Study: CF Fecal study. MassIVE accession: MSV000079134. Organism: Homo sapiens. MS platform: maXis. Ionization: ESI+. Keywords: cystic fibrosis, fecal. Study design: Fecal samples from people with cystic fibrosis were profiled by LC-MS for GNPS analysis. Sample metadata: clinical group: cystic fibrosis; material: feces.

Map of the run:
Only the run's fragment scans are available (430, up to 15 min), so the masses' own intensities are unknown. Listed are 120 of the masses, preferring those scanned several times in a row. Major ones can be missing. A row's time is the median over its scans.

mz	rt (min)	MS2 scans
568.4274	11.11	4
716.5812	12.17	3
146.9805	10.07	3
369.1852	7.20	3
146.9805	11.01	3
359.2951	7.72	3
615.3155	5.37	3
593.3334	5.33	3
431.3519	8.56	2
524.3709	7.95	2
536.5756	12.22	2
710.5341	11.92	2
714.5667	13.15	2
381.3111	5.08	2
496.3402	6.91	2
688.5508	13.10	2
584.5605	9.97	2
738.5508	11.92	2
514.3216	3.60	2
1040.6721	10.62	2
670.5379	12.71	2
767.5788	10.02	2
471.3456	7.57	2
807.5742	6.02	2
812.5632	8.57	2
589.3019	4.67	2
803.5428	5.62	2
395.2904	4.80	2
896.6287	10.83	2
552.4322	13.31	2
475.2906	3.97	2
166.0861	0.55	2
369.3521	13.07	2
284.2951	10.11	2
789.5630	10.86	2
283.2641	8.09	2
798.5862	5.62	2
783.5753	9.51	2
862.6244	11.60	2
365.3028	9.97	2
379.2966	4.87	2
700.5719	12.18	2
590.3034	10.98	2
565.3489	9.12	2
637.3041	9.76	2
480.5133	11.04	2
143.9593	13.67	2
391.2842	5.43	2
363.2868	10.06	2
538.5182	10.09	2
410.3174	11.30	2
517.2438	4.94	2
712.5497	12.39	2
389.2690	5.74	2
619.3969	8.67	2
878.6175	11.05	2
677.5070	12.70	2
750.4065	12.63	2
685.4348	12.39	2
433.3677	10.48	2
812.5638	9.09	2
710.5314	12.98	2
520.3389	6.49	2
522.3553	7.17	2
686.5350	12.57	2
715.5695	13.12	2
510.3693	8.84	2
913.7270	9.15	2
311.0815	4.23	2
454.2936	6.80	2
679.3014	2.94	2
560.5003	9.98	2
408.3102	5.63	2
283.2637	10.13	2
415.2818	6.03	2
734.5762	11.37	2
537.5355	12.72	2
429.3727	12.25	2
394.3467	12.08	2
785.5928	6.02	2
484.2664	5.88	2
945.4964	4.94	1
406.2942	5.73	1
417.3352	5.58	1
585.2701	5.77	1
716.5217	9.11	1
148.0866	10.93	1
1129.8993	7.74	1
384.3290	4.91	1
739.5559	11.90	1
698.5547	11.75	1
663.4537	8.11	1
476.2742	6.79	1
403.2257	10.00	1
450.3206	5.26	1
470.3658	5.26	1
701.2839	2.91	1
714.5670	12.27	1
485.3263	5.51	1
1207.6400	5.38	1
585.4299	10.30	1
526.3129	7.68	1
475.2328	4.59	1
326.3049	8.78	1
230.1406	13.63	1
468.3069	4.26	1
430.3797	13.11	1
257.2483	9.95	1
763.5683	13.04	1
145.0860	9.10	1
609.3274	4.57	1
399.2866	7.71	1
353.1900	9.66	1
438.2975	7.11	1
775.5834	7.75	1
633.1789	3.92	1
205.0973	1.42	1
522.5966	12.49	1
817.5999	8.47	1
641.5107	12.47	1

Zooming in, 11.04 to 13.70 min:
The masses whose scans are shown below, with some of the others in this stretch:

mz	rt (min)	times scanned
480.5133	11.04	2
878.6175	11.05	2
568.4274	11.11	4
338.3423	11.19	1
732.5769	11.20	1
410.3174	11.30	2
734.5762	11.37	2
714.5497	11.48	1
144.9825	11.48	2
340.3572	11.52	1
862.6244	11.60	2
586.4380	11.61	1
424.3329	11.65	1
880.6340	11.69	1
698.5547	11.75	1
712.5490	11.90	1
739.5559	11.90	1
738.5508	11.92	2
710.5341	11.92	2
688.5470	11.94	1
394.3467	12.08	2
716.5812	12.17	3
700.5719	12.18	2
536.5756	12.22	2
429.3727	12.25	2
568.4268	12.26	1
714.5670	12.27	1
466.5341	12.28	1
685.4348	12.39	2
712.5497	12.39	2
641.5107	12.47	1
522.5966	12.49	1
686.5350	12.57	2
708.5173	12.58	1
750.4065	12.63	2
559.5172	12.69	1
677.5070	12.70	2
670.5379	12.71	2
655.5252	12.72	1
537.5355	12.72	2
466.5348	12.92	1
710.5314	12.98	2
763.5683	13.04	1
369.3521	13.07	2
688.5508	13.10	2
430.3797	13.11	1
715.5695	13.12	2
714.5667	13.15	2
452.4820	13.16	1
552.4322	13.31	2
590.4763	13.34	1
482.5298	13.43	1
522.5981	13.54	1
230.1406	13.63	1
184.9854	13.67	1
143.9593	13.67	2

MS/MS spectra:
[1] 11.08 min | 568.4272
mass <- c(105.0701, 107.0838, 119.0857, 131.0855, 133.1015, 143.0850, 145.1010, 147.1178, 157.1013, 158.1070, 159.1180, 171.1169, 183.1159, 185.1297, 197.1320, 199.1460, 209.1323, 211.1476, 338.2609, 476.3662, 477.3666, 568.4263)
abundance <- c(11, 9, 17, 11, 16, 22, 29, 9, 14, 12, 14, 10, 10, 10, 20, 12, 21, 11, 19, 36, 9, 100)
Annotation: Low-mass fragments fit 171.1169 C13H15+, 157.1013 C12H13+, 145.1010 C11H13+, 143.0850 C11H11+, 133.1015 C10H13+, 131.0855 C10H11+, 119.0857 C9H11+, 105.0701 C8H9+. No confident formula. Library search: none.

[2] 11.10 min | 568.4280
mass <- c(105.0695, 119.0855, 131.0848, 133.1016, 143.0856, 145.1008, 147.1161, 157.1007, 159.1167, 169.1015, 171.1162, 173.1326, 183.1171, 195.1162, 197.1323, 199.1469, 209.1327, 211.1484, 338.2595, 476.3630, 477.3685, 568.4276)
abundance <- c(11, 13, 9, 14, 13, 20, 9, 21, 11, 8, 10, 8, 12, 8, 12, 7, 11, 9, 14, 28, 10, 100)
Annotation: Low-mass fragments fit 173.1326 C13H17+, 171.1162 C13H15+, 169.1015 C13H13+, 159.1167 C12H15+, 157.1007 C12H13+, 147.1161 C11H15+, 145.1008 C11H13+, 143.0856 C11H11+, 133.1016 C10H13+, 131.0848 C10H11+, 119.0855 C9H11+, 105.0695 C8H9+. Tentative formulas, best first: C36H59NO2P+, score 0.11. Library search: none.

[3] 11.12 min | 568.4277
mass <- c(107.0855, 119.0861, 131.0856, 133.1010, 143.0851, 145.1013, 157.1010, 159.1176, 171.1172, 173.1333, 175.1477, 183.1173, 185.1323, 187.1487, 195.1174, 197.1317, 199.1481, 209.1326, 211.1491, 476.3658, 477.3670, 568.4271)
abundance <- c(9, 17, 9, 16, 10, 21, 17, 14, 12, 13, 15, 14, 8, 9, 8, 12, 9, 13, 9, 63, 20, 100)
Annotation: Low-mass fragments fit 173.1333 C13H17+, 171.1172 C13H15+, 159.1176 C12H15+, 157.1010 C12H13+, 145.1013 C11H13+, 143.0851 C11H11+, 133.1010 C10H13+, 131.0856 C10H11+, 119.0861 C9H11+, 107.0855 C8H11+. Tentative formulas, best first: C36H59NO2P+, score 0.14. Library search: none.

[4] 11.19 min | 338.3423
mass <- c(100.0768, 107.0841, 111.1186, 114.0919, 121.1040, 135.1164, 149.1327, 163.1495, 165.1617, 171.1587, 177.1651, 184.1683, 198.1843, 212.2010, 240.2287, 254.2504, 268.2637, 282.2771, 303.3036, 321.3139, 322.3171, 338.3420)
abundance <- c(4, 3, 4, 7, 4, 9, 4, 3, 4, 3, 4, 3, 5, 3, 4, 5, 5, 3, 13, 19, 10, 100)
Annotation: Likely the lipid FA 22:1 amide (C22H43NO, [M+H]+). Confidence 0.89.
Assigned peaks: m/z 114.0919 C6H12NO+ | m/z 135.1164 C10H15+ | m/z 149.1327 C11H17+ | m/z 198.1843 C12H24NO+ (C10H20 lost) | m/z 212.2010 C13H26NO+ (C9H18 lost) | m/z 268.2637 C17H34NO+ (C5H10 lost) | m/z 303.3036 C22H39+ (H2O + NH3 lost) | m/z 321.3139 C22H41O+ (NH3 lost) | m/z 338.3420 C22H44NO+ (precursor)

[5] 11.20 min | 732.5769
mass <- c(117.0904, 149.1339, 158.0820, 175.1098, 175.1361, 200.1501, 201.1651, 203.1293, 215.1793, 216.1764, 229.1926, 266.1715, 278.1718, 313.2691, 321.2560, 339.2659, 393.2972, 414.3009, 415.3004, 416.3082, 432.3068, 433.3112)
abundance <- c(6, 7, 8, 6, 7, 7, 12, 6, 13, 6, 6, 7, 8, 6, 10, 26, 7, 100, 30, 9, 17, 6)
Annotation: Likely formula C44H77NO7 ([M+H]+, ion C44H78NO7+). This scan alone may not settle the call. Confidence 0.81.
Assigned peaks: m/z 117.0904 C6H13O2+ | m/z 158.0820 C7H12NO3+ | m/z 215.1793 C16H23+ | m/z 321.2560 C24H33+ | m/z 414.3009 C26H40NO3+
Ranked candidates for C44H77NO7 [M+H]+: CCCCCCC(O)CCCCCCCCCCC(=O)OC1CCC2(C)C(CCC3C2CC(O)C2(C)C(C(C)CCC(=O)NCC(=O)O)CCC32)C1 (in silico): 0.13 | something else: 0.87

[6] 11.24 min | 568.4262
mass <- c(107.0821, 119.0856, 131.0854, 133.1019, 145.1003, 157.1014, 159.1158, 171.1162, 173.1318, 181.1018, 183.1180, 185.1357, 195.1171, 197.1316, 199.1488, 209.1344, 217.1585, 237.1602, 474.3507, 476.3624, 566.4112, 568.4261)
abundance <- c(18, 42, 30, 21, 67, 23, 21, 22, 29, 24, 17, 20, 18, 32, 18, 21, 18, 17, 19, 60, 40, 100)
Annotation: Low-mass fragments fit 173.1318 C13H17+, 171.1162 C13H15+, 157.1014 C12H13+, 145.1003 C11H13+, 133.1019 C10H13+, 131.0854 C10H11+, 119.0856 C9H11+. No confident formula. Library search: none.

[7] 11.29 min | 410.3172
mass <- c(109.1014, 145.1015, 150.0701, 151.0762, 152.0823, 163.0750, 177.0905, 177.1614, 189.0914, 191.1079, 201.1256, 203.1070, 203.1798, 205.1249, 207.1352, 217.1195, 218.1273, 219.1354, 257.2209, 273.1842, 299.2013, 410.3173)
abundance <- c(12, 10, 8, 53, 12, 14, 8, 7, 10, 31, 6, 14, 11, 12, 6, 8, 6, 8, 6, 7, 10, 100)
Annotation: Low-mass fragments fit 151.0762 C9H11O2+, 145.1015 C11H13+, 109.1014 C8H13+. No confident formula. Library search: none.

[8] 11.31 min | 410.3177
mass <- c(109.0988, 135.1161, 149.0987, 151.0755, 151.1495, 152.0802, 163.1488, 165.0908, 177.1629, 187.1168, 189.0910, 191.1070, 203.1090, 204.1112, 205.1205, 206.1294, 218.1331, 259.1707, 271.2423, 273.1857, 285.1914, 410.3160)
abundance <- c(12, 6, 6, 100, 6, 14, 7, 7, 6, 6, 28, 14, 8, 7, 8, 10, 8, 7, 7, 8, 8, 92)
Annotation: Low-mass fragments fit 163.1488 C12H19+, 135.1161 C10H15+. No confident formula. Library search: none.

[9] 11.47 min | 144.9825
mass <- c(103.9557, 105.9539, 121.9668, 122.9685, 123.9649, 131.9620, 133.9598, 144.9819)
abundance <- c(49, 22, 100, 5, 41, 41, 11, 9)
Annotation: Reads as inorganic or metal-containing ion. Confidence 0.80.

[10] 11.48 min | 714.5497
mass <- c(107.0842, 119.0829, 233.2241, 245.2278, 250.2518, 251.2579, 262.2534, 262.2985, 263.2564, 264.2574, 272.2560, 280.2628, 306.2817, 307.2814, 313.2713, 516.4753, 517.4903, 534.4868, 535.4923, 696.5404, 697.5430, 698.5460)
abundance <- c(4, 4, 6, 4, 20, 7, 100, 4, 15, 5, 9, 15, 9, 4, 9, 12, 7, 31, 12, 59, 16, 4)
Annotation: Losses from the precursor: H2O to 696.5404, C6H12O6 to 534.4868. No confident formula. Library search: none.

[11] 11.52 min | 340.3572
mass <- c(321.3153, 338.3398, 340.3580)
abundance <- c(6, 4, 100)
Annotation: The ion is C22H46NO+. This scan alone may not settle the call.

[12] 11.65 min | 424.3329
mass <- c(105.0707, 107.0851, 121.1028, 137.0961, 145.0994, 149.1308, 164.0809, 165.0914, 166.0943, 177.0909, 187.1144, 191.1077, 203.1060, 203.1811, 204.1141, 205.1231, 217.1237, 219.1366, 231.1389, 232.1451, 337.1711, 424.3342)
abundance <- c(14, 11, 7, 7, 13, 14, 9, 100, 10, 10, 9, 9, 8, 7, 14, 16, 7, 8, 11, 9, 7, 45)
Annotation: Low-mass fragments fit 137.0961 C9H13O+, 107.0851 C8H11+, 105.0707 C8H9+. No confident formula. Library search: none.

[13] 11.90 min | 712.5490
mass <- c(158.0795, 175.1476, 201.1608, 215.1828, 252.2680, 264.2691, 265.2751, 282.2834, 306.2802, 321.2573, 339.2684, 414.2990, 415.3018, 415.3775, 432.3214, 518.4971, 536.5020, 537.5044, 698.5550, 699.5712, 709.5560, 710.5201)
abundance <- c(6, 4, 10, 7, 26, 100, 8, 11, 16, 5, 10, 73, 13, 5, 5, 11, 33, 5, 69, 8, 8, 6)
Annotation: Likely formula C44H73NO6 ([M+H]+, ion C44H74NO6+). Confidence 0.81.
Assigned peaks: m/z 175.1476 C13H19+ | m/z 252.2680 C17H34N+ | m/z 264.2691 C18H34N+ | m/z 306.2802 C20H36NO+ | m/z 321.2573 C24H33+ | m/z 339.2684 C24H35O+ | m/z 414.2990 C26H40NO3+ | m/z 415.3775 C25H51O4+ | m/z 536.5020 C34H66NO3+ (C10H8O3 lost)
Ranked candidates for C44H73NO6 [M+H]+: CCCCCC=CCC=CCCCCCCCC(=O)OC1CCC2(C)C(CCC3C2CC(O)C2(C)C(C(C)CCC(=O)NCC(=O)O)CCC32)C1: 0.47 | CCCCCC=CCC=CCCCCCCCC(=O)OC1CCC2(C)C(C1)CC(O)C1C2CCC2(C)C(C(C)CCC(=O)NCC(=O)O)CCC12 (in silico): 0.05 | something else: 0.48

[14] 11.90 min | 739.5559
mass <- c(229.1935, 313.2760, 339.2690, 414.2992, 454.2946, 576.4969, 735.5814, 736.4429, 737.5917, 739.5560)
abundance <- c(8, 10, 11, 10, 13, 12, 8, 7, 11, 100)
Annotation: Ion formula probably C40H77NNaO9+. The selected precursor is its M+1 isotope peak. Confidence 0.53.

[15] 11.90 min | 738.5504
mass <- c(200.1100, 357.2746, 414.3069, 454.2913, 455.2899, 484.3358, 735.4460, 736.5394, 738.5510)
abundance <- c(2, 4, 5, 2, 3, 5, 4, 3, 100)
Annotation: Ion formula probably C40H77NNaO9+. This scan alone may not settle the call.

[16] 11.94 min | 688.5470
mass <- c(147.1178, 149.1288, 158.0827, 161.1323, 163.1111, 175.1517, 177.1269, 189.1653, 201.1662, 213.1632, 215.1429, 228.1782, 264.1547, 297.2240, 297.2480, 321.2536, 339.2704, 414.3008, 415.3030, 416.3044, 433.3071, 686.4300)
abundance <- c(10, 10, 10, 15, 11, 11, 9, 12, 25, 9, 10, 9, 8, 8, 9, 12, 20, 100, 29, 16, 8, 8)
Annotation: Ion formula probably C42H74NO6+. This scan alone may not settle the call.

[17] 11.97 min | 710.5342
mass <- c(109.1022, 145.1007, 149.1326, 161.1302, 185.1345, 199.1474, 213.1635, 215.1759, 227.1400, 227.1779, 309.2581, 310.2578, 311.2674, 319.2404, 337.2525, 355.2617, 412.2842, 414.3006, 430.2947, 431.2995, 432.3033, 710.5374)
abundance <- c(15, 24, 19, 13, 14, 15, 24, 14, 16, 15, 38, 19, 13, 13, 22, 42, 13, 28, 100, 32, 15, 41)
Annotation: Likely formula C44H71NO6 ([M+H]+, ion C44H72NO6+). Confidence 0.89. Likely class: Steroids and steroid derivatives.
Assigned peaks: m/z 145.1007 C11H13+ | m/z 149.1326 C11H17+ | m/z 199.1474 C15H19+ | m/z 213.1635 C16H21+ | m/z 309.2581 C23H33+ | m/z 319.2404 C24H31+ | m/z 337.2525 C24H33O+ | m/z 355.2617 C24H35O2+ | m/z 412.2842 C26H38NO3+ | m/z 414.3006 C26H40NO3+ | m/z 430.2947 C26H40NO4+ | m/z 710.5374 C44H72NO6+ (precursor)
Ranked candidates for C44H71NO6 [M+H]+: CCCCCC=CCC=CCCCCCCCC(=O)OC1CCC2(C)C(CCC3C2CC(=O)C2(C)C(C(C)CCC(=O)NCC(=O)O)CCC32)C1 (in silico): 0.16 | something else: 0.84

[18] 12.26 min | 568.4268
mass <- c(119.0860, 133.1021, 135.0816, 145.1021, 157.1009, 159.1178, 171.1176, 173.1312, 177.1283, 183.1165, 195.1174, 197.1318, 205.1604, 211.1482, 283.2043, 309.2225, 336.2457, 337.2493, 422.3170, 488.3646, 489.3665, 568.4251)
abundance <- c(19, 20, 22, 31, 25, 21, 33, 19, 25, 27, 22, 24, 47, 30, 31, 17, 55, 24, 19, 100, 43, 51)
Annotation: Low-mass fragments fit 171.1176 C13H15+, 157.1009 C12H13+, 119.0860 C9H11+. No confident formula. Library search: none.

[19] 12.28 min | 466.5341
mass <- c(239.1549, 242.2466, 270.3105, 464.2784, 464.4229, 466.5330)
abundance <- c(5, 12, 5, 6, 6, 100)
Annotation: Ion formula probably C32H68N+.

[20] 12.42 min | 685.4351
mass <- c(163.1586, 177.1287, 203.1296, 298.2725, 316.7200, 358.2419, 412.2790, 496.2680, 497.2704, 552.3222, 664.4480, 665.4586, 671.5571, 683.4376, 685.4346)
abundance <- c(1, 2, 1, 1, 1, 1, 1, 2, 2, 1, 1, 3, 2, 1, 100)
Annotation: Ion formula probably C42H63NaO4P+. This ion alone may not settle the call.

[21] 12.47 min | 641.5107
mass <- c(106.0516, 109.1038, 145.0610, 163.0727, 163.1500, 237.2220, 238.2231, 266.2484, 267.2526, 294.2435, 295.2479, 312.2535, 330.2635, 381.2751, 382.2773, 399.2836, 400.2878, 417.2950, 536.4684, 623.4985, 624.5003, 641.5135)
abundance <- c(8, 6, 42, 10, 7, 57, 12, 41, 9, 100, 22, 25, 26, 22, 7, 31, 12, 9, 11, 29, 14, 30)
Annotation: Likely formula C36H68N2O7 ([M+H]+, ion C36H69N2O7+). Confidence 0.97. Likely class: Carboxylic acids and derivatives.
Assigned peaks: m/z 145.0610 C5H9N2O3+ | m/z 237.2220 C16H29O+ | m/z 266.2484 C17H32NO+ | m/z 294.2435 C18H32NO2+ | m/z 312.2535 C18H34NO3+ | m/z 330.2635 C18H36NO4+ | m/z 381.2751 C21H37N2O4+ | m/z 399.2836 C21H39N2O5+ | m/z 417.2950 C21H41N2O6+ | m/z 536.4684 C33H62NO4+ (C3H7NO3 lost) | m/z 623.4985 C36H67N2O6+ (H2O lost) | m/z 641.5135 C36H69N2O7+ (precursor)
Ranked candidates for C36H68N2O7 [M+H]+: Topostin D (D640), CCCCCCCCCCCCCC(CC(=O)NCC(=O)NC(CO)C(=O)O)OC(=O)CCCCCCCCCCCC(C)C: 0.21 | CC(C)CCCCCCCCCCCC(=O)OC(CCCCCCCCCCC(C)C)CC(=O)NCC(=O)NC(CO)C(=O)O: 0.20 | NAGlySer 15:0/16:0, CCCCCCCCCCCCCCC(=O)OC(CCCCCCCC)CCCCCCC(=O)NCC(=O)NC(CO)C(=O)O: 0.13 | something else: 0.46

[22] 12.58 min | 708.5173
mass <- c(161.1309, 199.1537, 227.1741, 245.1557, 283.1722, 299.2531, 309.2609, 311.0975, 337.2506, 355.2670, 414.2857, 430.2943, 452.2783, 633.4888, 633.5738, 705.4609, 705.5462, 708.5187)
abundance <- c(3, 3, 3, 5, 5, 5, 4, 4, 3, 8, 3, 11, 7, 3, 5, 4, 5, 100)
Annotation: The ion is C42H71NNaO6+. This ion alone may not settle the call.

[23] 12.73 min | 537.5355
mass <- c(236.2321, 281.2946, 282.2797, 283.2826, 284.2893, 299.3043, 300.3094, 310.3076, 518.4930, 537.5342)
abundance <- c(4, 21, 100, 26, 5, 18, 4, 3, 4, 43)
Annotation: Tentatively N-[2-(hexadecanoylamino)ethyl]hexadecanamide, CCCCCCCCCCCCCCCC(=O)NCCNC(=O)CCCCCCCCCCCCCCC or a related isomer (C34H68N2O2, [M+H]+). Confidence 0.68. Likely class: Fatty Acyls.
Assigned peaks: m/z 281.2946 C18H37N2+ | m/z 282.2797 C18H36NO+ | m/z 299.3043 C18H39N2O+ | m/z 537.5342 C34H69N2O2+ (precursor)

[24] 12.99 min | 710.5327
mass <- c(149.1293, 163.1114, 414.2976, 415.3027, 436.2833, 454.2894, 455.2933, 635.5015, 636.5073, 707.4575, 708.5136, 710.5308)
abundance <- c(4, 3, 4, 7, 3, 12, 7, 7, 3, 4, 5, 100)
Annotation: Ion formula probably C44H72NO6+. This scan alone may not settle the call.

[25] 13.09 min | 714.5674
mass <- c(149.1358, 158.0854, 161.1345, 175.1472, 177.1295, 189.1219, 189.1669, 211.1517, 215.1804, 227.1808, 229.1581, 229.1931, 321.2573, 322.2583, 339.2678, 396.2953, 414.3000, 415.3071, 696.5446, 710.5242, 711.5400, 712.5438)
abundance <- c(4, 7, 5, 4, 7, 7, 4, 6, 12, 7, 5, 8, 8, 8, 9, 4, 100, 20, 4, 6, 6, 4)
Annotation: Likely formula C44H75NO6 ([M+H]+, ion C44H76NO6+). Confidence 0.90. Likely class: Steroids and steroid derivatives.
Assigned peaks: m/z 215.1804 C16H23+ | m/z 229.1581 C16H21O+ | m/z 321.2573 C24H33+ | m/z 322.2583 C16H36NO5+ | m/z 339.2678 C24H35O+ | m/z 414.3000 C26H40NO3+ | m/z 415.3071 C23H43O6+
Ranked candidates for C44H75NO6 [M+H]+: CCCCCCCCC=CCCCCCCCC(=O)OC1CCC2(C)C(CCC3C2CC(O)C2(C)C(C(C)CCC(=O)NCC(=O)O)CCC32)C1 (in silico): 0.14 | something else: 0.86

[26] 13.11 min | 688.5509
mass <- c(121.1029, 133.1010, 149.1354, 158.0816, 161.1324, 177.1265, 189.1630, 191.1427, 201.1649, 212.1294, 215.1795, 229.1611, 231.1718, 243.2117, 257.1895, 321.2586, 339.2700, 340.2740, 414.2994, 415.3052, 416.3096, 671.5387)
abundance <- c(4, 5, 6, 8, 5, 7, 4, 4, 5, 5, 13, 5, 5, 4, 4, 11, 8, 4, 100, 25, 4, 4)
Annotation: Tentatively CCCCCCCCCCCCCCCC(=O)OC1CCC2(C)C(CCC3C2CC(O)C2(C)C(C(C)CCC(=O)NCC(=O)O)CCC32)C1 or a related isomer (C42H73NO6, [M+H]+). Confidence 0.52.
Assigned peaks: m/z 133.1010 C10H13+ | m/z 158.0816 C7H12NO3+ | m/z 161.1324 C12H17+ | m/z 177.1265 C12H17O+ | m/z 189.1630 C14H21+ | m/z 191.1427 C13H19O+ | m/z 215.1795 C16H23+ | m/z 257.1895 C18H25O+ | m/z 321.2586 C24H33+ | m/z 339.2700 C24H35O+ | m/z 414.2994 C26H40NO3+
Ranked candidates for C42H73NO6 [M+H]+: CCCCCCCCCCCCCCCC(=O)OC1CCC2(C)C(CCC3C2CC(O)C2(C)C(C(C)CCC(=O)NCC(=O)O)CCC32)C1: 0.45 | something else: 0.55

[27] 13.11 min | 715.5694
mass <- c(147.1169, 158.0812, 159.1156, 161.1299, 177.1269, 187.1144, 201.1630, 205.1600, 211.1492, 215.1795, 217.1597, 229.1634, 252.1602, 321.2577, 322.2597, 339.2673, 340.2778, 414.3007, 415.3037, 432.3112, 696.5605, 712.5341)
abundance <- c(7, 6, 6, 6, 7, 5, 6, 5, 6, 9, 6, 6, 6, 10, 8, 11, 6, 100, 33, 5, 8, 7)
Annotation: Likely formula C44H75NO6 ([M+H]+, ion C44H76NO6+). Confidence 0.87. Likely class: Steroids and steroid derivatives. The selected precursor is its M+1 isotope peak.

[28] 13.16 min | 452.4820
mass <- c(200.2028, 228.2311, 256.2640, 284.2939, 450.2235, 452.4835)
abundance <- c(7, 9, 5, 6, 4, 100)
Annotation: Likely formula C30H61NO ([M+H]+, ion C30H62NO+). Confidence 0.78. Likely class: Fatty Acyls.
Assigned peaks: m/z 228.2311 C14H30NO+ | m/z 256.2640 C16H34NO+ (C14H28 lost) | m/z 284.2939 C18H38NO+ (C12H24 lost) | m/z 452.4835 C30H62NO+ (precursor)
Ranked candidates for C30H61NO [M+H]+: N-hexadecyltetradecanamide, CCCCCCCCCCCCCCCCNC(=O)CCCCCCCCCCCCC: 0.22 | N-octadecyldodecanamide, CCCCCCCCCCCCCCCCCCNC(=O)CCCCCCCCCCC: 0.15 | N-tetradecylhexadecanamide, CCCCCCCCCCCCCCCC(=O)NCCCCCCCCCCCCCC: 0.10 | N-dodecyloctadecanamide, CCCCCCCCCCCCCCCCCC(=O)NCCCCCCCCCCCC: 0.09 | something else: 0.44

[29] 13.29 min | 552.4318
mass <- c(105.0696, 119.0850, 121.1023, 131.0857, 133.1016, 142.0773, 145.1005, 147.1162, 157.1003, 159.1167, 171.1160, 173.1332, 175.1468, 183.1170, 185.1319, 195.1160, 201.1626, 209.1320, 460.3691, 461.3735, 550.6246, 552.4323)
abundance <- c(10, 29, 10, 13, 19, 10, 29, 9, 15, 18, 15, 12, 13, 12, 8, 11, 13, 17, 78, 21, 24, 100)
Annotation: Low-mass fragments fit 173.1332 C13H17+, 171.1160 C13H15+, 159.1167 C12H15+, 157.1003 C12H13+, 147.1162 C11H15+, 145.1005 C11H13+, 133.1016 C10H13+, 131.0857 C10H11+, 119.0850 C9H11+, 105.0696 C8H9+. No confident formula. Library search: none.

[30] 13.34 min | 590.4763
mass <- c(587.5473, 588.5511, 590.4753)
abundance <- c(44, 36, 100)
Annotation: Ion formula probably C34H65NNaO5+. This scan alone may not settle the call.

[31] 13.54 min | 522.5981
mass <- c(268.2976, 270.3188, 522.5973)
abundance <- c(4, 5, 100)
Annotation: The ion is C36H76N+. This scan alone may not settle the call.

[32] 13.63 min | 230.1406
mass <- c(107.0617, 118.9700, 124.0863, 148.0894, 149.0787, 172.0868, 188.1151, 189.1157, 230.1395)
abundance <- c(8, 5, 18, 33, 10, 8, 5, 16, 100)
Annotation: The ion is C12H16N5+. This scan alone may not settle the call.

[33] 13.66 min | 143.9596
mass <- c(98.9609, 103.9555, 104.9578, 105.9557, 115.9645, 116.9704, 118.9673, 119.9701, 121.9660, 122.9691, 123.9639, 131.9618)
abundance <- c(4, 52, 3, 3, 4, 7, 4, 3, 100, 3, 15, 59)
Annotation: Reads as inorganic or metal-containing ion. Confidence 0.80.

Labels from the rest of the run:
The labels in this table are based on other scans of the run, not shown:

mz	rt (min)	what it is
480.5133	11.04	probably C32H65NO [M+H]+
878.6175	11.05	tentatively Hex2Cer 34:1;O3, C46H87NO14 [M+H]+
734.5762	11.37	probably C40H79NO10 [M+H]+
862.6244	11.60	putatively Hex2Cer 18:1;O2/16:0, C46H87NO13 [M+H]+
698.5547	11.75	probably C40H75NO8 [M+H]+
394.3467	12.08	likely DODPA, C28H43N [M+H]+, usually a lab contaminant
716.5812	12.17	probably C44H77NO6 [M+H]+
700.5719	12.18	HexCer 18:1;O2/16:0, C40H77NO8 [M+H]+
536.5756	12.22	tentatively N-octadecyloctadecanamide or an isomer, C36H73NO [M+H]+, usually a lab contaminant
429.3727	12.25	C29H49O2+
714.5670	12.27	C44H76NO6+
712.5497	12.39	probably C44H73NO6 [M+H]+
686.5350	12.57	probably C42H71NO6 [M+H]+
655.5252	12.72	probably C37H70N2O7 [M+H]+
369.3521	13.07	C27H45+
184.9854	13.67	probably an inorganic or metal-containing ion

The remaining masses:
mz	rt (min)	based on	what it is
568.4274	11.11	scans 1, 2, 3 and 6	no label
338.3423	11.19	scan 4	likely FA 22:1 amide, C22H43NO [M+H]+, usually a lab contaminant
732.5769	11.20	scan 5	probably C44H77NO7 [M+H]+
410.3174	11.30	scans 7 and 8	no label
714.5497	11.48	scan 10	no label
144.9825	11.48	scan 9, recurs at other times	probably an inorganic or metal-containing ion (perhaps background, or a peak's tail)
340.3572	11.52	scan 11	probably C22H46NO+
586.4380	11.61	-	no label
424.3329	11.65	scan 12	no label
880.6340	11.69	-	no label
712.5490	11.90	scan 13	probably C44H73NO6 [M+H]+
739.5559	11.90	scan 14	perhaps an isotope peak of C40H77NNaO9+
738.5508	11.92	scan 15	tentatively C40H77NNaO9+
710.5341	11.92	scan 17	probably C44H71NO6 [M+H]+
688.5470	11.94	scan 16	tentatively C42H74NO6+
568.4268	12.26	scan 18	no label
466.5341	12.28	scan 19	tentatively C32H68N+
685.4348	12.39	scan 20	tentatively C42H63NaO4P+
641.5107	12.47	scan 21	probably C36H68N2O7 [M+H]+
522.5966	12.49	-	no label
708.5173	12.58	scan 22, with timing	probably [M+Na]+ of the molecule that gives 686.5350 (C42H71NO6)
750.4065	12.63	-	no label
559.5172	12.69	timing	probably [M+Na]+ of the molecule that gives 537.5355 (tentatively N-[2-(hexadecanoylamino)ethyl]hexadecanamide or an isomer), usually a lab contaminant
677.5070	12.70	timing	probably [M+Na]+ of the molecule that gives 655.5252 (C37H70N2O7)
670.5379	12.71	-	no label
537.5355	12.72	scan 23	tentatively N-[2-(hexadecanoylamino)ethyl]hexadecanamide or an isomer, C34H68N2O2 [M+H]+, usually a lab contaminant
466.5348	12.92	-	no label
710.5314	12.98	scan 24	tentatively C44H72NO6+
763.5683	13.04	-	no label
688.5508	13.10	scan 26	tentatively CCCCCCCCCCCCCCCC(=O)OC1CCC2(C)C(CCC3C2CC(O)C2(C)C(C(C)CCC(=O)NCC(=O)O)CCC32)C1 or an isomer, C42H73NO6 [M+H]+
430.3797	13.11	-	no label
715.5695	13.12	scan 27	perhaps an isotope peak of C44H76NO6+
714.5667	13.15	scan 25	probably C44H75NO6 [M+H]+
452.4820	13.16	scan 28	probably C30H61NO [M+H]+
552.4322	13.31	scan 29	no label
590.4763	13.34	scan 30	tentatively C34H65NNaO5+
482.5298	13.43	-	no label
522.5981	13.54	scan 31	probably C36H76N+
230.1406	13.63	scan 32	probably C12H16N5+
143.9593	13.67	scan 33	probably an inorganic or metal-containing ion

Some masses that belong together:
- At 12.57 min, 2 masses probably come from one molecule, C42H71NO6: 686.5350 [M+H]+ and 708.5173 [M+Na]+.
- At 12.72 min, 2 masses probably come from one molecule, C37H70N2O7: 655.5252 [M+H]+ and 677.5070 [M+Na]+.
- At 12.72 min, 2 masses probably come from one molecule, tentatively N-[2-(hexadecanoylamino)ethyl]hexadecanamide or an isomer (C34H68N2O2), usually a lab contaminant: 537.5355 [M+H]+ and 559.5172 [M+Na]+.